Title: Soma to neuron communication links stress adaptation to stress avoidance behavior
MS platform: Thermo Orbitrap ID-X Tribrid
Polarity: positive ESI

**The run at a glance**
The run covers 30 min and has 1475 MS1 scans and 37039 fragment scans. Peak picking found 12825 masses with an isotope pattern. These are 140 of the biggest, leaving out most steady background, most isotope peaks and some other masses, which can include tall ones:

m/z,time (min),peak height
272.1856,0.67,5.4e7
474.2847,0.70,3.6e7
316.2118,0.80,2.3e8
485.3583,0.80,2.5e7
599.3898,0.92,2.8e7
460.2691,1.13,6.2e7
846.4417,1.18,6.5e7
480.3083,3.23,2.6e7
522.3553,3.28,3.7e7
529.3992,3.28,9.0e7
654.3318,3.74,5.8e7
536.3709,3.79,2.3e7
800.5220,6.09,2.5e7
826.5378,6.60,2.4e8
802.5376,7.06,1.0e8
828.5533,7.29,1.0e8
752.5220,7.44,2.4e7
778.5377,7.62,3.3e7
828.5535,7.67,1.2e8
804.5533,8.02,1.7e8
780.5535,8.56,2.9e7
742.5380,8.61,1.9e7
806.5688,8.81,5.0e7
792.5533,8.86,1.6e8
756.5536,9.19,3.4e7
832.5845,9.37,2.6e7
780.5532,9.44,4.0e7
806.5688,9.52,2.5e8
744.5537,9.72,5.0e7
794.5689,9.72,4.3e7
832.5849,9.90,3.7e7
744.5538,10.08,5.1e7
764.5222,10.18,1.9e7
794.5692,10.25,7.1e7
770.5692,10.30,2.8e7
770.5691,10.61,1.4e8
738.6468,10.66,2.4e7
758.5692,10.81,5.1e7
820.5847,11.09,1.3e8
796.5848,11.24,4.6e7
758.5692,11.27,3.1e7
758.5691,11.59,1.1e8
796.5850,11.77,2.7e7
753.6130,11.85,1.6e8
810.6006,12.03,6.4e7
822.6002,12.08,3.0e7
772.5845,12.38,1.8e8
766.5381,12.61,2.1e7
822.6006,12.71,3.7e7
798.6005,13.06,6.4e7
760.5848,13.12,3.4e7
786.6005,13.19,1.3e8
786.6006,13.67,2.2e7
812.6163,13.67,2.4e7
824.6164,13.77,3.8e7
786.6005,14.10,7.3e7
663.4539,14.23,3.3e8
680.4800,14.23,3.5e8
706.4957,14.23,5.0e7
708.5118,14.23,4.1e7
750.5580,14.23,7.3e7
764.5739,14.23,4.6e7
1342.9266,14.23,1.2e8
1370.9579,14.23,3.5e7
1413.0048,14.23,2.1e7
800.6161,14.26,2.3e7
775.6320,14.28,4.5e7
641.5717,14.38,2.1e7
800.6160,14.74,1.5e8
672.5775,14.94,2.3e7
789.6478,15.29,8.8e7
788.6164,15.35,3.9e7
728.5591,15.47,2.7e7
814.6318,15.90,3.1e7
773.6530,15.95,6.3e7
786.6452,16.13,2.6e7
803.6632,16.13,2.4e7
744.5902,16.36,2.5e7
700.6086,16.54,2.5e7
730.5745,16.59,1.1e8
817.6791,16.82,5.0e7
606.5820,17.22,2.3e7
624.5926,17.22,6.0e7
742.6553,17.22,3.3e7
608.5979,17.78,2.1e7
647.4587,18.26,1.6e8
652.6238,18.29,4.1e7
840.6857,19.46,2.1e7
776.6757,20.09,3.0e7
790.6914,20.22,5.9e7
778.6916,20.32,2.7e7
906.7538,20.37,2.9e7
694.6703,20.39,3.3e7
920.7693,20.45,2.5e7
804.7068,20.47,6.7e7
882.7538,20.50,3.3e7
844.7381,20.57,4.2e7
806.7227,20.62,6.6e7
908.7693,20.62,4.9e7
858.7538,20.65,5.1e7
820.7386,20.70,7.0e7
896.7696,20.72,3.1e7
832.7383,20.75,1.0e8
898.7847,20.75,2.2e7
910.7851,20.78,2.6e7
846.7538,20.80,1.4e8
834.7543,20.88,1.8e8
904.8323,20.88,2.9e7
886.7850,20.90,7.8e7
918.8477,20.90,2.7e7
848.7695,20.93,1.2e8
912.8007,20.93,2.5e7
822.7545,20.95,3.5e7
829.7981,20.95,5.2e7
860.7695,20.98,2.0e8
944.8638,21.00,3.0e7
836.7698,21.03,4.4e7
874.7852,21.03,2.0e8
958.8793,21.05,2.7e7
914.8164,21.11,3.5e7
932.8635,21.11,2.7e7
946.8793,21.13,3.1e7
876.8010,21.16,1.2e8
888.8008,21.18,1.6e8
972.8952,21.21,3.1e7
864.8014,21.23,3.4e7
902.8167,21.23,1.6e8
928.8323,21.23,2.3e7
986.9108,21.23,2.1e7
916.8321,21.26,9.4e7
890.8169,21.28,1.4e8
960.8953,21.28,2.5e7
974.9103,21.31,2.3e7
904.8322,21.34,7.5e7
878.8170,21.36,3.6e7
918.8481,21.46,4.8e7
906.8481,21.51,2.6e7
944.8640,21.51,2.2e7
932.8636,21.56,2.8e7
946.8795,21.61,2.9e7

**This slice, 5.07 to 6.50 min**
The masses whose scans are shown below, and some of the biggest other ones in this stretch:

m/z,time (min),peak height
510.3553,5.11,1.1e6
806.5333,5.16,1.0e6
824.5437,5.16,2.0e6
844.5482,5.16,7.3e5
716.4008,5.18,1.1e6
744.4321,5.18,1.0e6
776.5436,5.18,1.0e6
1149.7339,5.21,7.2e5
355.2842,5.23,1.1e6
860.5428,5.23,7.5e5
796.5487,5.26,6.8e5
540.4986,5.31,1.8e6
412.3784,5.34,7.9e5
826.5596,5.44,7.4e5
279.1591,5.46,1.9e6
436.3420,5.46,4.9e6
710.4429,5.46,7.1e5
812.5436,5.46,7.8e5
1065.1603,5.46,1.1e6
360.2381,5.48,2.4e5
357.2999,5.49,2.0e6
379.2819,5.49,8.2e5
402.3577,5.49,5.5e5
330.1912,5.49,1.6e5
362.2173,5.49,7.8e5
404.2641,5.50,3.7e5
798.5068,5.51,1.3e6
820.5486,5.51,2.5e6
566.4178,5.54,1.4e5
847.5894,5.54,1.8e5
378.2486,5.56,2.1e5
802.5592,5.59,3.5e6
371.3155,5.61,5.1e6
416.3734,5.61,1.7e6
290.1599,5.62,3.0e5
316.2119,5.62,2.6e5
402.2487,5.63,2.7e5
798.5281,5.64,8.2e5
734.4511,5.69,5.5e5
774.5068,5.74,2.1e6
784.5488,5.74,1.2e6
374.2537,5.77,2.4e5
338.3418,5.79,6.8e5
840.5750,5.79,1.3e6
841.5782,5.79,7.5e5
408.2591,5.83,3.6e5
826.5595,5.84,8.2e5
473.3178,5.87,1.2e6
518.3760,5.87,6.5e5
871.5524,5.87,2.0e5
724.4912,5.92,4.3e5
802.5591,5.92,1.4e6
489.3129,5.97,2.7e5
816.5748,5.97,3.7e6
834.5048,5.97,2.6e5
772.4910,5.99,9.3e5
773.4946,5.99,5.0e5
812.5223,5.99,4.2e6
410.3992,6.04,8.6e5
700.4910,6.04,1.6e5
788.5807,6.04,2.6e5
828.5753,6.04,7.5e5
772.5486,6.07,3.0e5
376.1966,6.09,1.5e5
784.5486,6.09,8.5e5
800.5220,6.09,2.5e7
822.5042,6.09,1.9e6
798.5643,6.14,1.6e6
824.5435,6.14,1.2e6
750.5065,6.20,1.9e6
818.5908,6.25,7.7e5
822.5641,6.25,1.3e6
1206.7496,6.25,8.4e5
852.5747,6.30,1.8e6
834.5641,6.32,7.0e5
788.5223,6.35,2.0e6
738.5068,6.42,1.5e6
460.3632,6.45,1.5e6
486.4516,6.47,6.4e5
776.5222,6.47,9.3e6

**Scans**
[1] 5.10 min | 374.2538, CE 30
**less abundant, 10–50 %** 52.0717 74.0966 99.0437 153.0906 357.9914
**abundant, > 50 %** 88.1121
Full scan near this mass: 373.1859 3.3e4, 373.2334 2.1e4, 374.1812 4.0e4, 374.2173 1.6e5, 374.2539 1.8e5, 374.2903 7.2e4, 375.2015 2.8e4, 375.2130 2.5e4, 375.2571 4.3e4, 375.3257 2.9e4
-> Ion formula probably C19H36NO6+. Estimated probability 0.62. The spectrum may be mixed.
Peak formulas, by exact mass: m/z 74.0966 C4H12N+; m/z 88.1121 C5H14N+; m/z 99.0437 C5H7O2+; m/z 153.0906 C9H13O2+

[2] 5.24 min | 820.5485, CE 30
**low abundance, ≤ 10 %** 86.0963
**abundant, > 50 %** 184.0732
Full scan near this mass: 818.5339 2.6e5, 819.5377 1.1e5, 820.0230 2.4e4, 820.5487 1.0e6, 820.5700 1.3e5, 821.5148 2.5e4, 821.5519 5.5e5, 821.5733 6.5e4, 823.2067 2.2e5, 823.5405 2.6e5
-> Likely the lipid PC 38:7;O (C46H78NO9P, [M+H]+). Estimated probability 0.89.
Peak formulas, by exact mass: m/z 184.0732 C5H15NO4P+

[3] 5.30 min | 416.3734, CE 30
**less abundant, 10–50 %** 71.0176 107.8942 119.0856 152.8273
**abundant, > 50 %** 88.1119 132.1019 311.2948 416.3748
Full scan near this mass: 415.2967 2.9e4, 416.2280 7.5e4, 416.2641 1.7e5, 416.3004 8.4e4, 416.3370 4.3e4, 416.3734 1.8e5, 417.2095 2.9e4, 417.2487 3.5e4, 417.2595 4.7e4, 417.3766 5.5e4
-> Ion formula probably C24H50NO4+. Estimated probability 0.57. The spectrum may be mixed.
Possible structures for C24H49NO4 [M+H]+ (probability): CCCCCCCCCCCCCCCCCC(=O)OCCN(CCO)CCO 16%; something else 84%
Peak formulas, by exact mass: m/z 88.1119 C5H14N+; m/z 119.0856 C9H11+; m/z 132.1019 C6H14NO2+; m/z 311.2948 C20H39O2+; m/z 416.3748 precursor

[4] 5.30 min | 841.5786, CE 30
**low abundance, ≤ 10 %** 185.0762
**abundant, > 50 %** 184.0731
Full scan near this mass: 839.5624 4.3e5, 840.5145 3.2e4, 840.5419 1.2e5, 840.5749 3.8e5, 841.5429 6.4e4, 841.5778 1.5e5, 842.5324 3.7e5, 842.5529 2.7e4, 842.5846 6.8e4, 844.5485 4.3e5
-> Ion formula probably C46H83NO10P+. What was isolated is the M+1 isotope of that ion. Estimated probability 0.78.

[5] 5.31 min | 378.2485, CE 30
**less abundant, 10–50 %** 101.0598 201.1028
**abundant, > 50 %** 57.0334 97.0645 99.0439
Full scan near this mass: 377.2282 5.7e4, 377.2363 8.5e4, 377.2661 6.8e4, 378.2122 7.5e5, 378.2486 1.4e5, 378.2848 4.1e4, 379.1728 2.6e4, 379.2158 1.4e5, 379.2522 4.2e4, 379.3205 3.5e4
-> Ion formula probably C18H36NO7+. This scan alone may not settle the call. Estimated probability 0.90. The spectrum may be mixed.
Peak formulas, by exact mass: m/z 57.0334 C3H5O+; m/z 97.0645 C6H9O+; m/z 99.0439 C5H7O2+; m/z 101.0598 C5H9O2+

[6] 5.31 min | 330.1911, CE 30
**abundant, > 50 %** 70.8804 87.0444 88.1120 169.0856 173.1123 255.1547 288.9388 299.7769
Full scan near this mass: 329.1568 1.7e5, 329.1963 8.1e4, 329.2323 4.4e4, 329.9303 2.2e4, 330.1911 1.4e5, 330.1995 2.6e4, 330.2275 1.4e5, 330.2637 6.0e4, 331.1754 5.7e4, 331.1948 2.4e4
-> Ion formula probably C16H28NO6+. Some main peaks are unassigned, so the spectrum may be mixed. The spectrum may be mixed.

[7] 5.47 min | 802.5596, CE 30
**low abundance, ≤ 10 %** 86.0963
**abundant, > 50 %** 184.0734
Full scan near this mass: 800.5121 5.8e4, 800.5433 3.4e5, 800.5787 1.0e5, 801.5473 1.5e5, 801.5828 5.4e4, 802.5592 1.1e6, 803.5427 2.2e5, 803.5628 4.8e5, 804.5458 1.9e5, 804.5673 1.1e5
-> Ion formula probably C43H81NO10P+.
Peak formulas, by exact mass: m/z 184.0734 C5H15NO4P+

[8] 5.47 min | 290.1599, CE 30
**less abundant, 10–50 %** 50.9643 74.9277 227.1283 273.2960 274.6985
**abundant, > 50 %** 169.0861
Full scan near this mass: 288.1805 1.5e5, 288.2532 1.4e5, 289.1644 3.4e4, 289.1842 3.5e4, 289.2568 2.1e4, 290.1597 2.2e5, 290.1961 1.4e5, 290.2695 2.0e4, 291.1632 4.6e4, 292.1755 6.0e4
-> Ion formula C13H24NO6+; adduct and structure open. This scan alone may not settle the call. Estimated probability 0.91.
Peak formulas, by exact mass: m/z 169.0861 C9H13O3+; m/z 227.1283 C12H19O4+ (CH5NO2 lost)

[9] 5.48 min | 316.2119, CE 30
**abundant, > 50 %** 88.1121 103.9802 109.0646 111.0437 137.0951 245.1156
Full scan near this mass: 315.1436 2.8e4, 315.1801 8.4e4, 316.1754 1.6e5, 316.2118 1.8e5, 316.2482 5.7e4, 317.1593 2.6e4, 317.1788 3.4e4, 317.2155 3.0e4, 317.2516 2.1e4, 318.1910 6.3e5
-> Ion formula probably C16H30NO5+. Estimated probability 0.65. The spectrum may be mixed.
Peak formulas, by exact mass: m/z 88.1121 C5H14N+; m/z 109.0646 C7H9O+; m/z 111.0437 C6H7O2+; m/z 137.0951 C9H13O+

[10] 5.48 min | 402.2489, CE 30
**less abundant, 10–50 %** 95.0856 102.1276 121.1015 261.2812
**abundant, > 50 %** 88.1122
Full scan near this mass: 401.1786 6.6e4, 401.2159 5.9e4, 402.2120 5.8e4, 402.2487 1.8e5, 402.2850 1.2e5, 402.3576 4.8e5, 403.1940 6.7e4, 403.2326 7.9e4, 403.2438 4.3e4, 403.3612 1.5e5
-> Ion formula probably C20H36NO7+. Another ion of the same compound would help confirm this. Estimated probability 0.55. The spectrum may be mixed.
Peak formulas, by exact mass: m/z 88.1122 C5H14N+; m/z 95.0856 C7H11+; m/z 102.1276 C6H16N+; m/z 121.1015 C9H13+

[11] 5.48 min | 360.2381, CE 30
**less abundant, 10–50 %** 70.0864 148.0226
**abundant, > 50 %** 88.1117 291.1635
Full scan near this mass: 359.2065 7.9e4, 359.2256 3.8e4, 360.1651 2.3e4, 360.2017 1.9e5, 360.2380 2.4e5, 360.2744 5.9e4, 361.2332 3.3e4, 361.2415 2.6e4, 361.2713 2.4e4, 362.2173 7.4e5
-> Ion formula probably C18H34NO6+. This scan alone may not settle the call. The spectrum may be mixed.

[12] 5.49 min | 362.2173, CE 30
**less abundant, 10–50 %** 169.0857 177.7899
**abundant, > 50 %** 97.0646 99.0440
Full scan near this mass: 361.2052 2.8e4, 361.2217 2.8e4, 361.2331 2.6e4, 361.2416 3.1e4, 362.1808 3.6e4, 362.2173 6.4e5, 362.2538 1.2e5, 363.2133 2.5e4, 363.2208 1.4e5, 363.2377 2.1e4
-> Ion formula probably C17H32NO7+. Estimated probability 0.85.
Possible structures for C17H28O7 [M+NH4]+ (probability): [6-oxo-6-(2-prop-2-enoyloxyethoxy)hexyl] 6-hydroxyhexanoate, C=CC(=O)OCCOC(=O)CCCCCOC(=O)CCCCCO 34%; something else 66%
Peak formulas, by exact mass: m/z 97.0646 C6H9O+; m/z 99.0440 C5H7O2+; m/z 169.0857 C9H13O3+

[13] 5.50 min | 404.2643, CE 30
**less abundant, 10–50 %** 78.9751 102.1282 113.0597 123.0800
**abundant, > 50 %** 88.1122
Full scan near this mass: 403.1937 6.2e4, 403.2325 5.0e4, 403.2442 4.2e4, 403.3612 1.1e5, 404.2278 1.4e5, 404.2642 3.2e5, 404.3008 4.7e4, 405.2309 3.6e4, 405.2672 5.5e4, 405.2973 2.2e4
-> Ion formula probably C20H38NO7+. This scan alone may not settle the call. Estimated probability 0.78.
Peak formulas, by exact mass: m/z 88.1122 C5H14N+; m/z 102.1282 C6H16N+; m/z 113.0597 C6H9O2+; m/z 123.0800 C8H11O+

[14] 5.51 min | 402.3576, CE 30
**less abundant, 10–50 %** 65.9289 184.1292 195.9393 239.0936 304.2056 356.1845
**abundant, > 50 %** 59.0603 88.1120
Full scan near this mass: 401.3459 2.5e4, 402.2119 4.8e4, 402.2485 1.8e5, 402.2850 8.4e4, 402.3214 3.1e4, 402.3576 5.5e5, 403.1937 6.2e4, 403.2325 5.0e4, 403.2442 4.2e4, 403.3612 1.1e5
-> Ion formula probably C23H48NO4+. This scan alone may not settle the call. Some main peaks are unassigned, so the spectrum may be mixed.

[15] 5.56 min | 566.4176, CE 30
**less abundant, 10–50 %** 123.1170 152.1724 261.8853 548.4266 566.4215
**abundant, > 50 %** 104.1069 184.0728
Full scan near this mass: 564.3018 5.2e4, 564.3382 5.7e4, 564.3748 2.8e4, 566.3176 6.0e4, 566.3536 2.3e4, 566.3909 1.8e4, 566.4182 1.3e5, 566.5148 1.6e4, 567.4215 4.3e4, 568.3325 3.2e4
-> Fragments are those of a lysophosphatidylcholine. Mass fits LPC 21:0, C29H60NO7P, as [M+H]+.
Peak formulas, by exact mass: m/z 104.1069 C5H14NO+; m/z 123.1170 C9H15+; m/z 184.0728 C5H15NO4P+; m/z 566.4215 precursor

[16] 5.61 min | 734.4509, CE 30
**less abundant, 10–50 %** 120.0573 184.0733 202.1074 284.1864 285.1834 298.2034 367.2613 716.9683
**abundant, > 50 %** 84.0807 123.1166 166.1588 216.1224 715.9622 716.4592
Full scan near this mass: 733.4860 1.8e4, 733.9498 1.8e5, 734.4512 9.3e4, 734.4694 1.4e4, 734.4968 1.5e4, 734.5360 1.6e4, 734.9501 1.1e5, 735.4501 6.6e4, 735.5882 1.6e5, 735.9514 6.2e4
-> Small ions: 166.1588 C11H20N+, 123.1166 C9H15+, 84.0807 C5H10N+. The spectrum may be mixed.

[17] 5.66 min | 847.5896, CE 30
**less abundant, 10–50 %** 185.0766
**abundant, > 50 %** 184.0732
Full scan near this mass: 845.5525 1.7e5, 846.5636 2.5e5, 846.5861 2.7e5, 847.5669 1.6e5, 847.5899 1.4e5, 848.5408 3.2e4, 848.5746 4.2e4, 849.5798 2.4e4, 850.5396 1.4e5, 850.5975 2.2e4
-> Ion formula probably C45H85NO11P+. What was isolated is the M+1 isotope of that ion. Estimated probability 0.70. The spectrum may be mixed.

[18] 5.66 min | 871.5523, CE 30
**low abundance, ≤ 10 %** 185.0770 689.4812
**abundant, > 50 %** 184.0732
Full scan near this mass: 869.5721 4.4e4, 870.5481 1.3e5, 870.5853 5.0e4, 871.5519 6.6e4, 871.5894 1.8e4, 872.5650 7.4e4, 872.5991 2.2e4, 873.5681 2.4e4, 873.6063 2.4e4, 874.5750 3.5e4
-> Ion formula probably C46H81NO12P+. What was isolated is the M+1 isotope of that ion. Estimated probability 0.72.

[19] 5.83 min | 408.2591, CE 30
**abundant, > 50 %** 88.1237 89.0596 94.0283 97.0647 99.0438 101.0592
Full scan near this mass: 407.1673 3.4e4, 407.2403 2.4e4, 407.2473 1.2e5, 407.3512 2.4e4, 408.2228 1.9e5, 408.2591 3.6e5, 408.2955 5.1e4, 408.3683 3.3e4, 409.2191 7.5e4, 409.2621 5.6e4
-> Level 4: C19H38NO8+.
Peak formulas, by exact mass: m/z 89.0596 C4H9O2+; m/z 97.0647 C6H9O+; m/z 99.0438 C5H7O2+; m/z 101.0592 C5H9O2+

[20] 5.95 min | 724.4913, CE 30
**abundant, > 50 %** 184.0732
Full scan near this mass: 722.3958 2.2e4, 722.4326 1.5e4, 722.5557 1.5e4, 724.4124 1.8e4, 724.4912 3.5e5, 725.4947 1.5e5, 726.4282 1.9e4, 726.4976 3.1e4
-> Lipid: PC 32:5 (C40H70NO8P, [M+H]+). Only the total of carbons and double bonds is known.
Peak formulas, by exact mass: m/z 184.0732 C5H15NO4P+

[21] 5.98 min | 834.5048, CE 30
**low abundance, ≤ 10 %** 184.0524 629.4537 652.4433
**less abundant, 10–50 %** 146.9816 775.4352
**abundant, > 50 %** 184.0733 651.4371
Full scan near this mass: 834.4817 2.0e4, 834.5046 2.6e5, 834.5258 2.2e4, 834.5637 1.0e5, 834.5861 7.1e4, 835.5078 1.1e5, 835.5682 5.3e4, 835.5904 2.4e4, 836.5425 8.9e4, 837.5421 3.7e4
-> Ion formula C47H74NNaO8P+; adduct and structure open. Estimated probability 0.93. Class: Glycerophospholipids.
Peak formulas, by exact mass: m/z 146.9816 C2H5NaO4P+

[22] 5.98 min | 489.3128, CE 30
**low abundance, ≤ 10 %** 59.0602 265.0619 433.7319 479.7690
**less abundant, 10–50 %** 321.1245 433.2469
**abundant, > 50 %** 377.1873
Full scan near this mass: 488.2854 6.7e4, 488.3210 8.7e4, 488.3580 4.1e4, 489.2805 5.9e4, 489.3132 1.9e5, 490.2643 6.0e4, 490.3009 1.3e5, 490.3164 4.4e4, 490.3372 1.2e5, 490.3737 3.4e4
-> Ion C29H46O4P+, likely [M+H]+ of C29H45O4P; structure open. Estimated probability 0.93. Class: Organic phosphoric acids and derivatives.
Peak formulas, by exact mass: m/z 265.0619 C13H14O4P+; m/z 321.1245 C17H22O4P+; m/z 377.1873 C21H30O4P+

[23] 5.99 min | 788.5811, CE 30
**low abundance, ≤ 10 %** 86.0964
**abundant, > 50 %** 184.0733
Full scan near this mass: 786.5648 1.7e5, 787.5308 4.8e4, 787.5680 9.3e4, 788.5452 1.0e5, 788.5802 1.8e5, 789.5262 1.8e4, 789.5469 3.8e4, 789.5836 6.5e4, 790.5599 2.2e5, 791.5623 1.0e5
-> Ion formula probably C43H83NO9P+.
Peak formulas, by exact mass: m/z 184.0733 C5H15NO4P+

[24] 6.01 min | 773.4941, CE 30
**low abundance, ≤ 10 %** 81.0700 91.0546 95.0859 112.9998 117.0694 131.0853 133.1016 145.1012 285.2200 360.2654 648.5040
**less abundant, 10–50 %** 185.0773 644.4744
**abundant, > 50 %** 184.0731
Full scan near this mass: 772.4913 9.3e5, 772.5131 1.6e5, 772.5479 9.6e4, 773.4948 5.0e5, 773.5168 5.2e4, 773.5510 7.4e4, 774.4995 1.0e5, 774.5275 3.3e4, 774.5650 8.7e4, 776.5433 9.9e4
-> Ion formula probably C44H71NO8P+. What was isolated is the M+1 isotope of that ion. Estimated probability 0.83.

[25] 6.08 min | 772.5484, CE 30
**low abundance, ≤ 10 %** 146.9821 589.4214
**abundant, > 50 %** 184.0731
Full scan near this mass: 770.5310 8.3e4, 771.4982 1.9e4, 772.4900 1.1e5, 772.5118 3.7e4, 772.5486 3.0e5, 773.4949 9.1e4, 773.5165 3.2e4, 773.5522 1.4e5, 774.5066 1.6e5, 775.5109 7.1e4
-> Likely the lipid PC 34:3;O (C42H78NO9P, [M+H]+). Estimated probability 0.85.
Peak formulas, by exact mass: m/z 184.0731 C5H15NO4P+; m/z 589.4214 C32H62O7P+

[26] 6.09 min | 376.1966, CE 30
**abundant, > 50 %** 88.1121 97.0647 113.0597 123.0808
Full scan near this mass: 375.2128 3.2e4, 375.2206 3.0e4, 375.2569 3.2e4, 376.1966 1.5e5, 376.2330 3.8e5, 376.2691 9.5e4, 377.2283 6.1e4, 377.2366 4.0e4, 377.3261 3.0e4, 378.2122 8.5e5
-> Ion formula probably C17H30NO8+. This scan alone may not settle the call. Estimated probability 0.84. The spectrum may be mixed.
Peak formulas, by exact mass: m/z 97.0647 C6H9O+; m/z 113.0597 C6H9O2+; m/z 123.0808 C8H11O+

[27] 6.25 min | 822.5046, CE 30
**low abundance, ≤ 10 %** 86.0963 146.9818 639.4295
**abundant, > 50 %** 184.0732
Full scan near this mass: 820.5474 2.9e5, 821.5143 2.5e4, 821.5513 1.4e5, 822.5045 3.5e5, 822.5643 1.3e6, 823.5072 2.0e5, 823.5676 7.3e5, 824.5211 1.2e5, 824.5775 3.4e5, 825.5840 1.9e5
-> Ion formula C46H74NNaO8P+; adduct and structure open. Estimated probability 0.98. Class: Glycerophospholipids.
Peak formulas, by exact mass: m/z 86.0963 C5H12N+; m/z 146.9818 C2H5NaO4P+

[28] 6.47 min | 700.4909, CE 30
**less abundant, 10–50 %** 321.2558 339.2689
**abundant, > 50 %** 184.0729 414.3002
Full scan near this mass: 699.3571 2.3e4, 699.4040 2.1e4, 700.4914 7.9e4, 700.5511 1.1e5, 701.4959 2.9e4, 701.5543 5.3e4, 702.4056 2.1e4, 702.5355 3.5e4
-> Tentatively the lipid PC 30:3 (C38H70NO8P, [M+H]+). Estimated probability 0.65. The spectrum may be mixed.
Peak formulas, by exact mass: m/z 184.0729 C5H15NO4P+

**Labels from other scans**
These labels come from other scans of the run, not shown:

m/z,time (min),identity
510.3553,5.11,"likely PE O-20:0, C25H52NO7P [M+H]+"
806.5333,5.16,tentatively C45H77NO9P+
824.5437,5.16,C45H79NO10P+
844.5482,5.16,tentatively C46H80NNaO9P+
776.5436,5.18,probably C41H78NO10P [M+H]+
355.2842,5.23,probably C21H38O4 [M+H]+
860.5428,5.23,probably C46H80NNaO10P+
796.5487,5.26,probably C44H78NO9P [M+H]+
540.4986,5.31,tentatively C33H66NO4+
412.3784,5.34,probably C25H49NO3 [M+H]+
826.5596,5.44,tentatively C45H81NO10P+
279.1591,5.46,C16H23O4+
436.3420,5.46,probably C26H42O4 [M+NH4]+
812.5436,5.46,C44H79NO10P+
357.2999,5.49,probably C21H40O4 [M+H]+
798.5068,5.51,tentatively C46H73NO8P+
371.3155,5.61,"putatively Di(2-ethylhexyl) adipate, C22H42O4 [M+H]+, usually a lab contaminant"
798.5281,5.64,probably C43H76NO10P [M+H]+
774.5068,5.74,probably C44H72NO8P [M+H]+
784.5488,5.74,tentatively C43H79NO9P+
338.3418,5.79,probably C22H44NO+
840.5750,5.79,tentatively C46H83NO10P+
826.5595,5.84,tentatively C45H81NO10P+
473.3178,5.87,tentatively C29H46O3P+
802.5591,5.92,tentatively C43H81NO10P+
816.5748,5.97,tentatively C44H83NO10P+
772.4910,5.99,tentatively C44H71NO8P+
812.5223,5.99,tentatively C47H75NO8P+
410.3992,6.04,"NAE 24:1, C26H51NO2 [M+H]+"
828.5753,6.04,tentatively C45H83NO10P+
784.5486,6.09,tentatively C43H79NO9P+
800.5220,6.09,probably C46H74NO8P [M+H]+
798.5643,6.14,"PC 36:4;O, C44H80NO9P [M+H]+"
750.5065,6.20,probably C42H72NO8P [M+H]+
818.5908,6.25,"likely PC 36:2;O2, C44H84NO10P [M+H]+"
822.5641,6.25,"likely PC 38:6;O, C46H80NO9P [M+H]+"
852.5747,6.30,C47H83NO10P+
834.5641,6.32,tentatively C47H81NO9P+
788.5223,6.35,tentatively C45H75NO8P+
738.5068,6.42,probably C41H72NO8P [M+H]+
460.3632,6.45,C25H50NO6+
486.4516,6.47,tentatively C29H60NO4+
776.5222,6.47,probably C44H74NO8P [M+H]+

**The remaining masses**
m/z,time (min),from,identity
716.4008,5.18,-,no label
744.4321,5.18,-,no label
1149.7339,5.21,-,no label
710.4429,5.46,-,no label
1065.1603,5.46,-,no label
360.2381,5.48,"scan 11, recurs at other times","tentatively C18H34NO6+ (the spectrum may be mixed) (perhaps background, or a peak's tail)"
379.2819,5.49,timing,probably [M+Na]+ of the molecule that gives 357.2999 (C21H40O4)
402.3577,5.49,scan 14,tentatively C23H48NO4+ (the spectrum may be mixed)
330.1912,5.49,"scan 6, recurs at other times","tentatively C16H28NO6+ (the spectrum may be mixed) (perhaps background, or a peak's tail)"
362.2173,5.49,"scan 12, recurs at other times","tentatively C17H32NO7+ (perhaps background, or a peak's tail)"
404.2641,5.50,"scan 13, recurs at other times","tentatively C20H38NO7+ (perhaps background, or a peak's tail)"
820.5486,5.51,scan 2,"likely PC 38:7;O, C46H78NO9P [M+H]+"
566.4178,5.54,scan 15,"LPC 21:0, C29H60NO7P [M+H]+"
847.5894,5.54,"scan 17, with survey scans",probably an isotope peak of 846.5859
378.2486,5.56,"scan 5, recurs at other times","tentatively C18H36NO7+ (the spectrum may be mixed) (perhaps background, or a peak's tail)"
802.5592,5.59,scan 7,tentatively C43H81NO10P+
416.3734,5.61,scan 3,tentatively C24H50NO4+ (the spectrum may be mixed)
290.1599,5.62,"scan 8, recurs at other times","probably C13H24NO6+ (perhaps background, or a peak's tail)"
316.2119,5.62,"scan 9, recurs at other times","tentatively C16H30NO5+ (the spectrum may be mixed) (perhaps background, or a peak's tail)"
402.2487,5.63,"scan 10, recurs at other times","tentatively C20H36NO7+ (the spectrum may be mixed) (perhaps background, or a peak's tail)"
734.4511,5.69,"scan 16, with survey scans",probably an isotope peak of 733.9494
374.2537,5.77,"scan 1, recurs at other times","tentatively C19H36NO6+ (the spectrum may be mixed) (perhaps background, or a peak's tail)"
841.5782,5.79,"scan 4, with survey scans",probably an isotope peak of 840.5750
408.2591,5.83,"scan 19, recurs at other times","C19H38NO8+ (perhaps background, or a peak's tail)"
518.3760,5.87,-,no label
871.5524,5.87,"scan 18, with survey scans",probably an isotope peak of 870.5489
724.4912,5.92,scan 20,"PC 32:5, C40H70NO8P [M+H]+"
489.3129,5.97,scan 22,probably C29H45O4P [M+H]+
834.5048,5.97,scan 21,C47H74NNaO8P+
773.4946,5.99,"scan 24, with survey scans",probably an isotope peak of 772.4910
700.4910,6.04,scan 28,"tentatively PC 30:3, C38H70NO8P [M+H]+ (the spectrum may be mixed)"
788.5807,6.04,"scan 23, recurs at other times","tentatively C43H83NO9P+ (perhaps background, or a peak's tail)"
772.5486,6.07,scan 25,"likely PC 34:3;O, C42H78NO9P [M+H]+"
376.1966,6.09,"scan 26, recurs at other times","tentatively C17H30NO8+ (the spectrum may be mixed) (perhaps background, or a peak's tail)"
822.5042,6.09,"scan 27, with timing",probably [M+Na]+ of the molecule that gives 800.5220 (C46H74NO8P)
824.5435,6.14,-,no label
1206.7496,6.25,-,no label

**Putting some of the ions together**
- At 5.49 min, 2 masses probably come from one molecule, C21H40O4: 357.2999 [M+H]+ and 379.2819 [M+Na]+.
- At 6.09 min, 2 masses probably come from one molecule, C46H74NO8P: 800.5220 [M+H]+ and 822.5042 [M+Na]+.